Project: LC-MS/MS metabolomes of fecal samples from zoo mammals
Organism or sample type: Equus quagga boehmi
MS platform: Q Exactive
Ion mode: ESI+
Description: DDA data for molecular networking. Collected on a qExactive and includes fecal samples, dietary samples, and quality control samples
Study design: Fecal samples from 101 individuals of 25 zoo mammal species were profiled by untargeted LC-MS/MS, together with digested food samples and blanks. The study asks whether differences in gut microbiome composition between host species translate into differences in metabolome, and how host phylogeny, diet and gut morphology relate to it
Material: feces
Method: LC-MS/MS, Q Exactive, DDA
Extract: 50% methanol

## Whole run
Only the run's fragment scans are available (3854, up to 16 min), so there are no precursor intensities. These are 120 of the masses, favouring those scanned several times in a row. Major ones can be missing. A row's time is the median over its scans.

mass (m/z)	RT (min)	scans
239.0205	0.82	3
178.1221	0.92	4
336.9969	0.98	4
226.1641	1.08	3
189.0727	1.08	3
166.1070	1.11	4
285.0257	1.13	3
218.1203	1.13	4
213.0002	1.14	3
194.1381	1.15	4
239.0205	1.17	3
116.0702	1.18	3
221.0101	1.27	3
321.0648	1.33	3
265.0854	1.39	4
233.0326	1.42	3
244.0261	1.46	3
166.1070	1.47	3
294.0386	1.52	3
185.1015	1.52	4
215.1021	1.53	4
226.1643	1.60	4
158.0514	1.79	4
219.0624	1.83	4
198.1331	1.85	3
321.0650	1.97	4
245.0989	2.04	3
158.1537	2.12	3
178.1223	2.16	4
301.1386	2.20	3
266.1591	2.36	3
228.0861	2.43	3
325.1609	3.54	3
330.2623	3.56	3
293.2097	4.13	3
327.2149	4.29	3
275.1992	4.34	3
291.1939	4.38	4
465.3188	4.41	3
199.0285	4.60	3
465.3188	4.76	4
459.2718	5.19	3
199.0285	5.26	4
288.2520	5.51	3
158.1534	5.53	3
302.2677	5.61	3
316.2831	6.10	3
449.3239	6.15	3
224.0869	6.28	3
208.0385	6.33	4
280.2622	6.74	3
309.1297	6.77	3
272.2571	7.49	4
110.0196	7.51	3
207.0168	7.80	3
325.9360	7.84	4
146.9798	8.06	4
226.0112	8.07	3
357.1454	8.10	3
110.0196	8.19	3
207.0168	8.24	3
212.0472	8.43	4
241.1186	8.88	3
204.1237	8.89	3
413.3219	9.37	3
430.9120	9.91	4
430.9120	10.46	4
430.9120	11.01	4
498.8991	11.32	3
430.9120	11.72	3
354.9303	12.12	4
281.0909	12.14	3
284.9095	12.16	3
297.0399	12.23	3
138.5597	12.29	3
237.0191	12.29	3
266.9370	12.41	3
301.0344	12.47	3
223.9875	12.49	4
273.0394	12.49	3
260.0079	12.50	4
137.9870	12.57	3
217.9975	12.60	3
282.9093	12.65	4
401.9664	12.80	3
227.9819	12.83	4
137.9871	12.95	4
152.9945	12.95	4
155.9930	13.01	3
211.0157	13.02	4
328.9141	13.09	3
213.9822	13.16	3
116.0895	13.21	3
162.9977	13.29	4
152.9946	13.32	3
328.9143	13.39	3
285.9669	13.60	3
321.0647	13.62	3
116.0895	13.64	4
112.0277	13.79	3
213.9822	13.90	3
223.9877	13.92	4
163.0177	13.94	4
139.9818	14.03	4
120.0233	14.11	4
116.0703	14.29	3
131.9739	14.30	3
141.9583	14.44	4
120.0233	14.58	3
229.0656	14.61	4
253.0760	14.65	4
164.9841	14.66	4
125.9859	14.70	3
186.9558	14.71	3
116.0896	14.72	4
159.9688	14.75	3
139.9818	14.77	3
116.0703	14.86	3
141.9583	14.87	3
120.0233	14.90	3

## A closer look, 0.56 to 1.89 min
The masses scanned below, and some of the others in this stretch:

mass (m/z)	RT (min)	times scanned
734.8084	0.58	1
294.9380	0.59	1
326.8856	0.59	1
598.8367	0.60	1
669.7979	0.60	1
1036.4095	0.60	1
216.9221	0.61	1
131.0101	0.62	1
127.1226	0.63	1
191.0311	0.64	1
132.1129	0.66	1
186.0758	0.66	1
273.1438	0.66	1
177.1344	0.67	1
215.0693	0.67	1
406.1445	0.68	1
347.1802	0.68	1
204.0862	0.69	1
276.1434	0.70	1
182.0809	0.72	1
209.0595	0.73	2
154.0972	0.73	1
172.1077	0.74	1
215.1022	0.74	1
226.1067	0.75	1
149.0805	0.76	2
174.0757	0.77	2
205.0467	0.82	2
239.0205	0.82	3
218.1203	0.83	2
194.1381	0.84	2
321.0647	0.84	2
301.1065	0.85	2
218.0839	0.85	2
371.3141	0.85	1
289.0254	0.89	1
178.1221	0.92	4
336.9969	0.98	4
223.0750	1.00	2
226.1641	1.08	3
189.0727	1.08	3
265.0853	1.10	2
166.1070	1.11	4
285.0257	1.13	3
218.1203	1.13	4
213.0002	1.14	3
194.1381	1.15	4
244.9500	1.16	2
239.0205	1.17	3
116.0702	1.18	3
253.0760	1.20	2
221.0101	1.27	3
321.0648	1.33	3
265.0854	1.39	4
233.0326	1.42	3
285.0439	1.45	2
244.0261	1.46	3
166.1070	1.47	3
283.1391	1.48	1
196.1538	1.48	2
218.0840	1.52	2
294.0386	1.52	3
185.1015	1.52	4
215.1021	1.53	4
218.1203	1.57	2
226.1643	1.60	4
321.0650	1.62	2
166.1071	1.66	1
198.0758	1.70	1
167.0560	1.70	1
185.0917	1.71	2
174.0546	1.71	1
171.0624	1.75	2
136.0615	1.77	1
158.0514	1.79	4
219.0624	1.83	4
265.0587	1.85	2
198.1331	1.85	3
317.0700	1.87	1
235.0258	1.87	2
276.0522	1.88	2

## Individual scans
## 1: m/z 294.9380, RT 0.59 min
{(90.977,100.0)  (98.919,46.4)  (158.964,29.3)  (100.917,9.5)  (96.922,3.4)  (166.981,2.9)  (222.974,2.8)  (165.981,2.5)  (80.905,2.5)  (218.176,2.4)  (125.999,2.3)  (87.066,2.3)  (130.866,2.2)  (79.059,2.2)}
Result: Likely salt cluster ion. Estimated probability 0.80.

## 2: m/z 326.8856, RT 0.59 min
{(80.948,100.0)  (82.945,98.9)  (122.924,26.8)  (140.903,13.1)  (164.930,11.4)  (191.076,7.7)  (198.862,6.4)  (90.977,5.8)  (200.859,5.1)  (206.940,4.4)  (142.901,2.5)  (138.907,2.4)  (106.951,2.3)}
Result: Likely inorganic or metal-containing ion. Estimated probability 0.80.

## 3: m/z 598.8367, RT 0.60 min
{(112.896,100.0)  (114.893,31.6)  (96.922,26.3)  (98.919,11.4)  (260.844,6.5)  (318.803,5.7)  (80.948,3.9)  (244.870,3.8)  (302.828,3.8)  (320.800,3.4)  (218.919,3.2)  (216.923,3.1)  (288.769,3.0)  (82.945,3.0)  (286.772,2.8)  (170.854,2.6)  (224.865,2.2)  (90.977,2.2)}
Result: Likely inorganic or metal-containing ion. Estimated probability 0.80.

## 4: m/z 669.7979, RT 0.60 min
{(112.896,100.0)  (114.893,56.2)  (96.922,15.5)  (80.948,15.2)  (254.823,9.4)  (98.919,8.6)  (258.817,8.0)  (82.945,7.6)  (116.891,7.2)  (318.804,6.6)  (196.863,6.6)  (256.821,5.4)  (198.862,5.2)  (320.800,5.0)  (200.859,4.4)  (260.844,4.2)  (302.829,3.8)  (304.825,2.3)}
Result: Likely inorganic or metal-containing ion. Estimated probability 0.65.

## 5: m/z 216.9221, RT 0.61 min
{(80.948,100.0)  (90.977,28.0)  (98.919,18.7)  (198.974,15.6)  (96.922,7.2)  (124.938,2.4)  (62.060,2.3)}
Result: Reads as salt cluster ion (C2O2ClF3Na3+). Estimated probability 0.97.

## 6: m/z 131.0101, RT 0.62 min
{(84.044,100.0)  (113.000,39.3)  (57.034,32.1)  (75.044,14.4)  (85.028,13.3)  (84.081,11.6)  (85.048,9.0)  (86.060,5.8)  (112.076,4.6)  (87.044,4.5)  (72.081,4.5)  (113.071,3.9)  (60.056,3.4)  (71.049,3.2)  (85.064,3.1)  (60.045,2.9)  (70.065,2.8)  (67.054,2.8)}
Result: Neutral losses: H2O to 113.000.

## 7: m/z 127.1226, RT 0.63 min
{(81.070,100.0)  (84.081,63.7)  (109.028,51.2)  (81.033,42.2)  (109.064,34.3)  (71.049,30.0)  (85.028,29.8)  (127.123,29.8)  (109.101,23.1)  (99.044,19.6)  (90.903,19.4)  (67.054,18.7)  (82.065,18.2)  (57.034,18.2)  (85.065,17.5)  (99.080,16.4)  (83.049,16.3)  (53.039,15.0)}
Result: Ion formula C7H15N2+; adduct and structure open. This scan alone may not settle the call.

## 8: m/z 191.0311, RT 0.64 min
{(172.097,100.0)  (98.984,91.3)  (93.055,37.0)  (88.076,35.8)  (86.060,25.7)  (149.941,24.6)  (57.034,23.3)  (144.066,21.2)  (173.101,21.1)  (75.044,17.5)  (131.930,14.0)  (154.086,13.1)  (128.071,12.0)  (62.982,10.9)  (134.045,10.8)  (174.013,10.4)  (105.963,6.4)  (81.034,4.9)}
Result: Best ion formula, uncertain: C3H12O7P+. Another ion of the same compound would help confirm this.

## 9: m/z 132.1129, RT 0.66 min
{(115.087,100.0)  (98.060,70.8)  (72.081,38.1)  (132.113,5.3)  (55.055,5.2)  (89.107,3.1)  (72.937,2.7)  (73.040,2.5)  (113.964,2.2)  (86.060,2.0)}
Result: Tentatively N-carbamoylputrescine, NCCCCNC(N)=O (C5H13N3O, [M+H]+). Estimated probability 0.69. Class: Carboximidic acids and derivatives.
Possible structures for C5H13N3O [M+H]+ (probability):
N-carbamoylputrescine, NCCCCNC(N)=O: 69%
something else: 31%
Peaks:
55.055: C4H7+ (loss of CH7N3O)
72.081: C4H10N+ (loss of CH4N2O)
115.087: C5H11N2O+ (loss of NH3)
132.113: C5H14N3O+ precursor

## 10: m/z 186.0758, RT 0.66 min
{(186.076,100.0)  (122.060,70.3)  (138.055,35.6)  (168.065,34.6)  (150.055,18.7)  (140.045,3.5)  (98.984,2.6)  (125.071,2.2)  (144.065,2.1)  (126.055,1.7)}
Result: Ion C8H12NO4+, likely [M+H]+ of C8H11NO4; structure open. Estimated probability 0.78.
Peaks:
122.060: C7H8NO+ (loss of CH2O2 + H2O)
138.055: C7H8NO2+ (loss of CH4O2)
150.055: C8H8NO2+ (loss of 2 H2O)
168.065: C8H10NO3+ (loss of H2O)
186.076: C8H12NO4+ precursor

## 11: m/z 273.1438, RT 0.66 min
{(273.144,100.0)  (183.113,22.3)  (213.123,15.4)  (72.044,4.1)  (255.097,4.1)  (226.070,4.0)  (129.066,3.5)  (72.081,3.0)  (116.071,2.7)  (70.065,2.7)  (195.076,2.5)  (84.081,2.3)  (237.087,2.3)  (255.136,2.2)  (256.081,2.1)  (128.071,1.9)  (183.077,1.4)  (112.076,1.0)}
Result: Best ion formula, uncertain: C12H21N2O5+. Another ion of the same compound would help confirm this. Estimated probability 0.57.
Peaks:
70.065: C4H8N+
72.044: C3H6NO+
72.081: C4H10N+
84.081: C5H10N+
112.076: C6H10NO+
116.071: C5H10NO2+
128.071: C6H10NO2+
129.066: C5H9N2O2+
183.077: C8H11N2O3+ (loss of C4H10O2)
183.113: C9H15N2O2+ (loss of C3H6O3)
195.076: C9H11N2O3+
213.123: C10H17N2O3+ (loss of C2H4O2)
273.144: C12H21N2O5+ precursor

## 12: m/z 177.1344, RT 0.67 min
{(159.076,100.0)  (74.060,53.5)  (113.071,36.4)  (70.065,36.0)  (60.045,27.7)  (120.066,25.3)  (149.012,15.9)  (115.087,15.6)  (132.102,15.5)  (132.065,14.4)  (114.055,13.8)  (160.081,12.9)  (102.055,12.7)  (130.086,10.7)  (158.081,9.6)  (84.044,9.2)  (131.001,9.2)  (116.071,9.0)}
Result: Fragments with one fitting formula: 132.102 C6H14NO2+, 130.086 C6H12NO2+, 120.066 C4H10NO3+, 116.071 C5H10NO2+, 115.087 C5H11N2O+, 102.055 C4H8NO2+, 74.060 C3H8NO+, 70.065 C4H8N+, 60.045 C2H6NO+.

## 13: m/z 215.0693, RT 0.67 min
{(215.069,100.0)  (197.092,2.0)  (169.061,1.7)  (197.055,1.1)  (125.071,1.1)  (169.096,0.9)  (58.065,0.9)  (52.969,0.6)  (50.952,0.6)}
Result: Best ion formula, uncertain: C13H11O3+.

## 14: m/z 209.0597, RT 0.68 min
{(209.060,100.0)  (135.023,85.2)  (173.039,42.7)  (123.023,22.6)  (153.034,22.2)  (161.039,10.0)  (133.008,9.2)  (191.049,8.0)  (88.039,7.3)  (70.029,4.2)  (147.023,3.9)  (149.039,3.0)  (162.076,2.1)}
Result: Reads as calcium adduct ion (CaC8H13N2O2+). This scan alone may not settle the call. Estimated probability 0.65.

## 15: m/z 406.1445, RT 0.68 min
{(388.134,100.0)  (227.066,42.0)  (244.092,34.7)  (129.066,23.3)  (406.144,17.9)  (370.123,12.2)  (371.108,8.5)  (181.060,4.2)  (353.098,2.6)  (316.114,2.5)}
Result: Best ion formula, uncertain: C15H24N3O10+. Estimated probability 0.83.
Peaks:
129.066: C5H9N2O2+
181.060: C8H9N2O3+
227.066: C9H11N2O5+
244.092: C9H14N3O5+
370.123: C15H20N3O8+ (loss of 2 H2O)
371.108: C15H19N2O9+ (loss of H2O + NH3)
388.134: C15H22N3O9+ (loss of H2O)
406.144: C15H24N3O10+ precursor

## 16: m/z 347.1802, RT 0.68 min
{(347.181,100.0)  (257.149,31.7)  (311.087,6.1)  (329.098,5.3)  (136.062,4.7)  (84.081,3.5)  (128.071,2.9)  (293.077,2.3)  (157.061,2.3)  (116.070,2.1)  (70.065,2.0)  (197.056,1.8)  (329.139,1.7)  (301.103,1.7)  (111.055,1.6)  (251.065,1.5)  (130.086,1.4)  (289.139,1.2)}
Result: Ranked ion formulas (unconfirmed): C15H27N2O7+, score 0.68. If right, neutral C15H26N2O7, [M+H]+. If C15H27N2O7+: fragments: 257.149 C12H21N2O4+, 157.061 C6H9N2O3+, 130.086 C6H12NO2+, 128.071 C6H10NO2+, 116.070 C5H10NO2+, 111.055 C5H7N2O+, 84.081 C5H10N+, 70.065 C4H8N+.

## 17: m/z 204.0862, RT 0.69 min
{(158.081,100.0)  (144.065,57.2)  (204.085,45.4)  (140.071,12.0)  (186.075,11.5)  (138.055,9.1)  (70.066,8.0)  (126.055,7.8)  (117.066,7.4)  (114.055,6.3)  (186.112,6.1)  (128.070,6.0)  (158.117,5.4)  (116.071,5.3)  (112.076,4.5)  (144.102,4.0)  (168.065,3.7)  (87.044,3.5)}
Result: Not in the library, but it fragments like a known compound (CC(C(O)O)N1CC(O)CC1C(=O)O) offset by -2.0157 = -H2. Formula C8H13NO5, [M+H]+. Treat the relationship as a lead only.
Peaks:
114.055: C5H8NO2+ (loss of C3H6O3)
116.071: C5H10NO2+ (loss of C3H4O3)
140.071: C7H10NO2+ (loss of CH2O2 + H2O)
144.065: C6H10NO3+ (loss of C2H4O2)
158.081: C7H12NO3+ (loss of CH2O2)
168.065: C8H10NO3+ (loss of 2 H2O)
186.075: C8H12NO4+ (loss of H2O)
204.085: C8H14NO5+ precursor

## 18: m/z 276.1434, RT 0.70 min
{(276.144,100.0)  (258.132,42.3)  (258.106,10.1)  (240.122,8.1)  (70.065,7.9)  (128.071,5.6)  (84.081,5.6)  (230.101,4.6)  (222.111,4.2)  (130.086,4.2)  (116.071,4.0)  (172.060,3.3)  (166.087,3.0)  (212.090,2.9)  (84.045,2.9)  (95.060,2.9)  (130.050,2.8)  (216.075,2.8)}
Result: Best ion formula, uncertain: C12H22NO6+. This scan alone may not settle the call.

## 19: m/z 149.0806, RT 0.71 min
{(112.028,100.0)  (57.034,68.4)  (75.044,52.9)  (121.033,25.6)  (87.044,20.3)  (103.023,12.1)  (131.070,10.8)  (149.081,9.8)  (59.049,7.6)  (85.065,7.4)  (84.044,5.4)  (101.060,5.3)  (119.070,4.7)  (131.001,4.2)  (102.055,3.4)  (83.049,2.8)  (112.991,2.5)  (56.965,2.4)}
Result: Ion formula C6H13O4+; adduct and structure open. Estimated probability 0.99.
Peaks:
57.034: C3H5O+ (loss of C3H8O3)
59.049: C3H7O+ (loss of C3H6O3)
75.044: C3H7O2+ (loss of C3H6O2)
85.065: C5H9O+ (loss of CH2O2 + H2O)
87.044: C4H7O2+ (loss of C2H6O2)
101.060: C5H9O2+ (loss of CH4O2)
119.070: C5H11O3+ (loss of CH2O)
131.070: C6H11O3+ (loss of H2O)
149.081: C6H13O4+ precursor

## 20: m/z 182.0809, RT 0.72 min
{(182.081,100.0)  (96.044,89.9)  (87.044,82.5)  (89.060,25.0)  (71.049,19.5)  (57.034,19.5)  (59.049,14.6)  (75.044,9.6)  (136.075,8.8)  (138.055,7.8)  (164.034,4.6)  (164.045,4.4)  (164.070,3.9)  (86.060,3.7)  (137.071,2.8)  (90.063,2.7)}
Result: Ion formula C9H12NO3+; adduct and structure open. Estimated probability 0.98.
Peaks:
57.034: C3H5O+
59.049: C3H7O+
71.049: C4H7O+
75.044: C3H7O2+
86.060: C4H8NO+ (loss of C5H4O2)
87.044: C4H7O2+ (loss of C5H5NO)
89.060: C4H9O2+ (loss of C5H3NO)
96.044: C5H6NO+ (loss of C4H6O2)
136.075: C8H10NO+ (loss of CH2O2)
138.055: C7H8NO2+ (loss of C2H4O)
164.070: C9H10NO2+ (loss of H2O)
182.081: C9H12NO3+ precursor

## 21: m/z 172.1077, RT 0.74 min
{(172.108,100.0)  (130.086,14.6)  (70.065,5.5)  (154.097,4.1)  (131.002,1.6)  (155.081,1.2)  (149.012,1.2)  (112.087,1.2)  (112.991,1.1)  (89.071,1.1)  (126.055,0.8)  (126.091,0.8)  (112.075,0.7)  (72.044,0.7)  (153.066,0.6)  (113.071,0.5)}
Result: Ion C7H14N3O2+, likely [M+H]+ of C7H13N3O2; structure open. Estimated probability 0.96.
Possible structures for C7H13N3O2 [M+H]+ (probability):
2-(1-carbamimidoylpyrrolidin-2-yl)acetic acid, N=C(N)N1CCCC1CC(=O)O: 50%
something else: 50%
Peaks:
70.065: C4H8N+
72.044: C3H6NO+
89.071: C3H9N2O+ (loss of C4H5NO)
112.075: C6H10NO+ (loss of CH4N2O)
112.087: C5H10N3+ (loss of C2H4O2)
126.055: C6H8NO2+ (loss of CH6N2)
130.086: C6H12NO2+ (loss of CH2N2)
154.097: C7H12N3O+ (loss of H2O)
155.081: C7H11N2O2+ (loss of NH3)
172.108: C7H14N3O2+ precursor

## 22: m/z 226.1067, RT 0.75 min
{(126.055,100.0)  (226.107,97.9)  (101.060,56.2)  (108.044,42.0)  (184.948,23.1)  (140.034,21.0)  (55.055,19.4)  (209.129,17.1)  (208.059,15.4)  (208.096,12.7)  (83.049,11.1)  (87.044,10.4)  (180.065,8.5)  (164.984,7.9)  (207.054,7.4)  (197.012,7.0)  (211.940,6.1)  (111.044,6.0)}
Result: Ion C11H16NO4+, likely [M+H]+ of C11H15NO4; structure open. Estimated probability 0.81.
Peaks:
55.055: C4H7+
83.049: C5H7O+
87.044: C4H7O2+
101.060: C5H9O2+
108.044: C6H6NO+
111.044: C6H7O2+
126.055: C6H8NO2+
140.034: C6H6NO3+ (loss of C5H10O)
180.065: C9H10NO3+ (loss of C2H6O)
208.096: C11H14NO3+ (loss of H2O)
226.107: C11H16NO4+ precursor

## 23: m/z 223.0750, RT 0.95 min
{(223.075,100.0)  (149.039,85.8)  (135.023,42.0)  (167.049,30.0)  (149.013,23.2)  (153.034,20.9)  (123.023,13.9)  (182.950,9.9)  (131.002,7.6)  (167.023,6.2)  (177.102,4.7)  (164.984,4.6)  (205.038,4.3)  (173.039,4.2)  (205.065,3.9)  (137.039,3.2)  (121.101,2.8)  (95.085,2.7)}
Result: Ion formula C10H16NaO2S+; adduct and structure open. Another ion of the same compound would help confirm this. Estimated probability 0.93.
Peaks:
123.023: C5H8NaS+
135.023: C6H8NaS+ (loss of C4H8O2)
149.039: C7H10NaS+ (loss of C3H6O2)
153.034: C6H10NaOS+ (loss of C4H6O)
167.049: C7H12NaOS+ (loss of C3H4O)
223.075: C10H16NaO2S+ precursor

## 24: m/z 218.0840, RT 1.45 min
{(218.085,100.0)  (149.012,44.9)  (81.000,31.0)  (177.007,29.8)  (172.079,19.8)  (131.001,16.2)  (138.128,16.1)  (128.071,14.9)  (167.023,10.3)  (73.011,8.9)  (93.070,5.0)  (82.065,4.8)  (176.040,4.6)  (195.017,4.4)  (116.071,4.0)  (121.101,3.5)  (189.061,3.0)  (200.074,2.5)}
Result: Ion C9H16NO3S+, likely [M+H]+ of C9H15NO3S; structure open.

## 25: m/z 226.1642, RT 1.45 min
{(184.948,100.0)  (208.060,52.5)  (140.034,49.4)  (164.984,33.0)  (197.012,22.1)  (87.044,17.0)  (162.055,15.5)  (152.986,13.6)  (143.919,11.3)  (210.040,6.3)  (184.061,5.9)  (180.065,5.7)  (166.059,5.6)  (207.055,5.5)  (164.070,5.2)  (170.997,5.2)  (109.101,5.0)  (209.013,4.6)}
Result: Unknown.

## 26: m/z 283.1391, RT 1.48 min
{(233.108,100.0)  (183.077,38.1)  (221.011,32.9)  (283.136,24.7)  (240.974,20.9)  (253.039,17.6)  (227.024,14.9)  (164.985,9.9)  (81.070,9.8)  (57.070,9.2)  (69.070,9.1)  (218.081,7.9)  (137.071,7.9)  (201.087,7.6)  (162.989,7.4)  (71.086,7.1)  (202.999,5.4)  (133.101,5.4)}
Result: Fragments with one fitting formula: 137.071 C7H9N2O+, 81.070 C6H9+, 71.086 C5H11+, 69.070 C5H9+, 57.070 C4H9+.

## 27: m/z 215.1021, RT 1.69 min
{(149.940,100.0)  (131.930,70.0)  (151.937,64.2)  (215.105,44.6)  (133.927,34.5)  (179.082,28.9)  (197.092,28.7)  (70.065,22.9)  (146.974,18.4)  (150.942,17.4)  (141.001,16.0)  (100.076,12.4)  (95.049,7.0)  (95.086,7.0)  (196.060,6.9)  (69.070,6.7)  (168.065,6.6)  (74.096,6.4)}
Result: Best ion formula, uncertain: C9H15N2O4+. This scan alone may not settle the call. Much of the strong signal is not assigned to this ion.

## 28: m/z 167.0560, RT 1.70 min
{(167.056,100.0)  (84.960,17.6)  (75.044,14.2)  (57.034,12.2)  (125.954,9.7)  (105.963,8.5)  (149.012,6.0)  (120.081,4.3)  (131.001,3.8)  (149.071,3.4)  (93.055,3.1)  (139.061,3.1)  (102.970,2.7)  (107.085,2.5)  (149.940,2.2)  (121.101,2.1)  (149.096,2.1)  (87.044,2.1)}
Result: Neutral losses: CO to 139.061. Fragments with one fitting formula: 139.061 C5H7N4O+, 93.055 C3H9O3+, 87.044 C4H7O2+, 75.044 C3H7O2+, 57.034 C3H5O+.

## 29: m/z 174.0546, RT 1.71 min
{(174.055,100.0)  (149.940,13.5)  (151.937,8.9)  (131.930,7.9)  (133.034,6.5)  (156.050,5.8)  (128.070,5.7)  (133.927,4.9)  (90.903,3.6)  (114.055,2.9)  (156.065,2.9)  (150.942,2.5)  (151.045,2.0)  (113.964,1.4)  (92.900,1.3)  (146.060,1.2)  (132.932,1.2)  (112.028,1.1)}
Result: Not annotated.

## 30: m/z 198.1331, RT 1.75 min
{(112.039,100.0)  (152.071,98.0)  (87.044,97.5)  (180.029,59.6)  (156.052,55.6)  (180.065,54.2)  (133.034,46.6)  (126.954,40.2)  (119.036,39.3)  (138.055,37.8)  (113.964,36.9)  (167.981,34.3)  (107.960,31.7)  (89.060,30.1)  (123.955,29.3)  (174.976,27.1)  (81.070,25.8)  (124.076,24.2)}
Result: Ion formula C7H20NO5+; adduct and structure open. This scan alone may not settle the call. Much of the strong signal is not assigned to this ion.

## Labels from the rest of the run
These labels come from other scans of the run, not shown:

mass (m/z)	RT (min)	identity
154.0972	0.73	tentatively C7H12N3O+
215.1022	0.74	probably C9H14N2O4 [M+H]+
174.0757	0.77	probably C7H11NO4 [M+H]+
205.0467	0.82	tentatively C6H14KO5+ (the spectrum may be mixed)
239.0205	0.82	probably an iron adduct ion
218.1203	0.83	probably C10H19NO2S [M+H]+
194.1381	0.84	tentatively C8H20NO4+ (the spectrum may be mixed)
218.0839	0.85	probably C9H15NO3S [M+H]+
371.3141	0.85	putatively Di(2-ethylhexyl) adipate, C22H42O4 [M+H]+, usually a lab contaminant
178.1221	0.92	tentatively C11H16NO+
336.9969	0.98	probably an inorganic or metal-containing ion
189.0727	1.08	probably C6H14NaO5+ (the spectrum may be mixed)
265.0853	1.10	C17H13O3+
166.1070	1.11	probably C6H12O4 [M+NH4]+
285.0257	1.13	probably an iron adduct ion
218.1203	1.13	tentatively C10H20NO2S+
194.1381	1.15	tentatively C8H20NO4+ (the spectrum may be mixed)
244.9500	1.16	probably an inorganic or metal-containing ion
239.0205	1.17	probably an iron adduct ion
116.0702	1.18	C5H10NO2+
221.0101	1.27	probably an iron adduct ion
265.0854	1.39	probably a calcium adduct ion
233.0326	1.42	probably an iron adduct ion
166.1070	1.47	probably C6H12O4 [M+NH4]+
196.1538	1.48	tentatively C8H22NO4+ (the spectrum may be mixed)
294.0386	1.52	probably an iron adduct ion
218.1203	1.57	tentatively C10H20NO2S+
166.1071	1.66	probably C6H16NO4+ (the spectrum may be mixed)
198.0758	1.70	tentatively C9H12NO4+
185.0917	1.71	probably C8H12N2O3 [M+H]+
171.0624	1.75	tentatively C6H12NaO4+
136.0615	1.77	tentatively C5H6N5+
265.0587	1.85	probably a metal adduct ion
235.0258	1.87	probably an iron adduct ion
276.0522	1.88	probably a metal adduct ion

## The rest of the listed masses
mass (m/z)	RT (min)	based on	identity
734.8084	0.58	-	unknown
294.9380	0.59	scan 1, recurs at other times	probably a salt cluster ion (perhaps background, or a peak's tail)
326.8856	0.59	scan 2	probably an inorganic or metal-containing ion
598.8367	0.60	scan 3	probably an inorganic or metal-containing ion
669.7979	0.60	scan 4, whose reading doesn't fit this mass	unknown
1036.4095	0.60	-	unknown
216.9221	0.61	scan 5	probably a salt cluster ion
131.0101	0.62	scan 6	unknown
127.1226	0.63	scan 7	probably C7H15N2+
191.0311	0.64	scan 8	tentatively C3H12O7P+
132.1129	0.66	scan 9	tentatively N-carbamoylputrescine, C5H13N3O [M+H]+
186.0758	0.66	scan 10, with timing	probably [M+H-H2O]+ of the molecule that gives 204.0862 (C8H13NO5)
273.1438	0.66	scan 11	tentatively C12H21N2O5+
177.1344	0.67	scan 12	unknown
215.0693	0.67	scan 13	tentatively C13H11O3+
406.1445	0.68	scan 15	tentatively C15H24N3O10+
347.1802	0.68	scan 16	unknown
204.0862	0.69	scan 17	probably C8H13NO5 [M+H]+
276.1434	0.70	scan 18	tentatively C12H22NO6+
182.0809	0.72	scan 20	C9H12NO3+
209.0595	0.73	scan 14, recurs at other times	probably a calcium adduct ion (perhaps background, or a peak's tail)
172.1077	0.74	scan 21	probably C7H13N3O2 [M+H]+
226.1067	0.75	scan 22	probably C11H15NO4 [M+H]+
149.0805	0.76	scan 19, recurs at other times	C6H13O4+ (perhaps background, or a peak's tail)
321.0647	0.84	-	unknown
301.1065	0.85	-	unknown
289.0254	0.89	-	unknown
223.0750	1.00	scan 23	probably C10H16NaO2S+
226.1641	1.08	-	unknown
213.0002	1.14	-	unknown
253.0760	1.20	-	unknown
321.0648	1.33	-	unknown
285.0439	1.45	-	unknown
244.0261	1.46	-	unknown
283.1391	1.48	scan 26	unknown
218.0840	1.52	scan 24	probably C9H15NO3S [M+H]+
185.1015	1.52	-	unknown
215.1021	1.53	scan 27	tentatively C9H15N2O4+ (the spectrum may be mixed)
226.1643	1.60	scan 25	unknown
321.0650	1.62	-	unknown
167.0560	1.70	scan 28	unknown
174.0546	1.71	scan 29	unknown
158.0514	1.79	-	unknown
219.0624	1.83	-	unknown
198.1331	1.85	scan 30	probably C7H20NO5+ (the spectrum may be mixed)
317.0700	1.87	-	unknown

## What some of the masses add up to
- At 0.69 min, 2 masses probably come from one molecule, C8H13NO5: 204.0862 [M+H]+ and 186.0758 [M+H-H2O]+.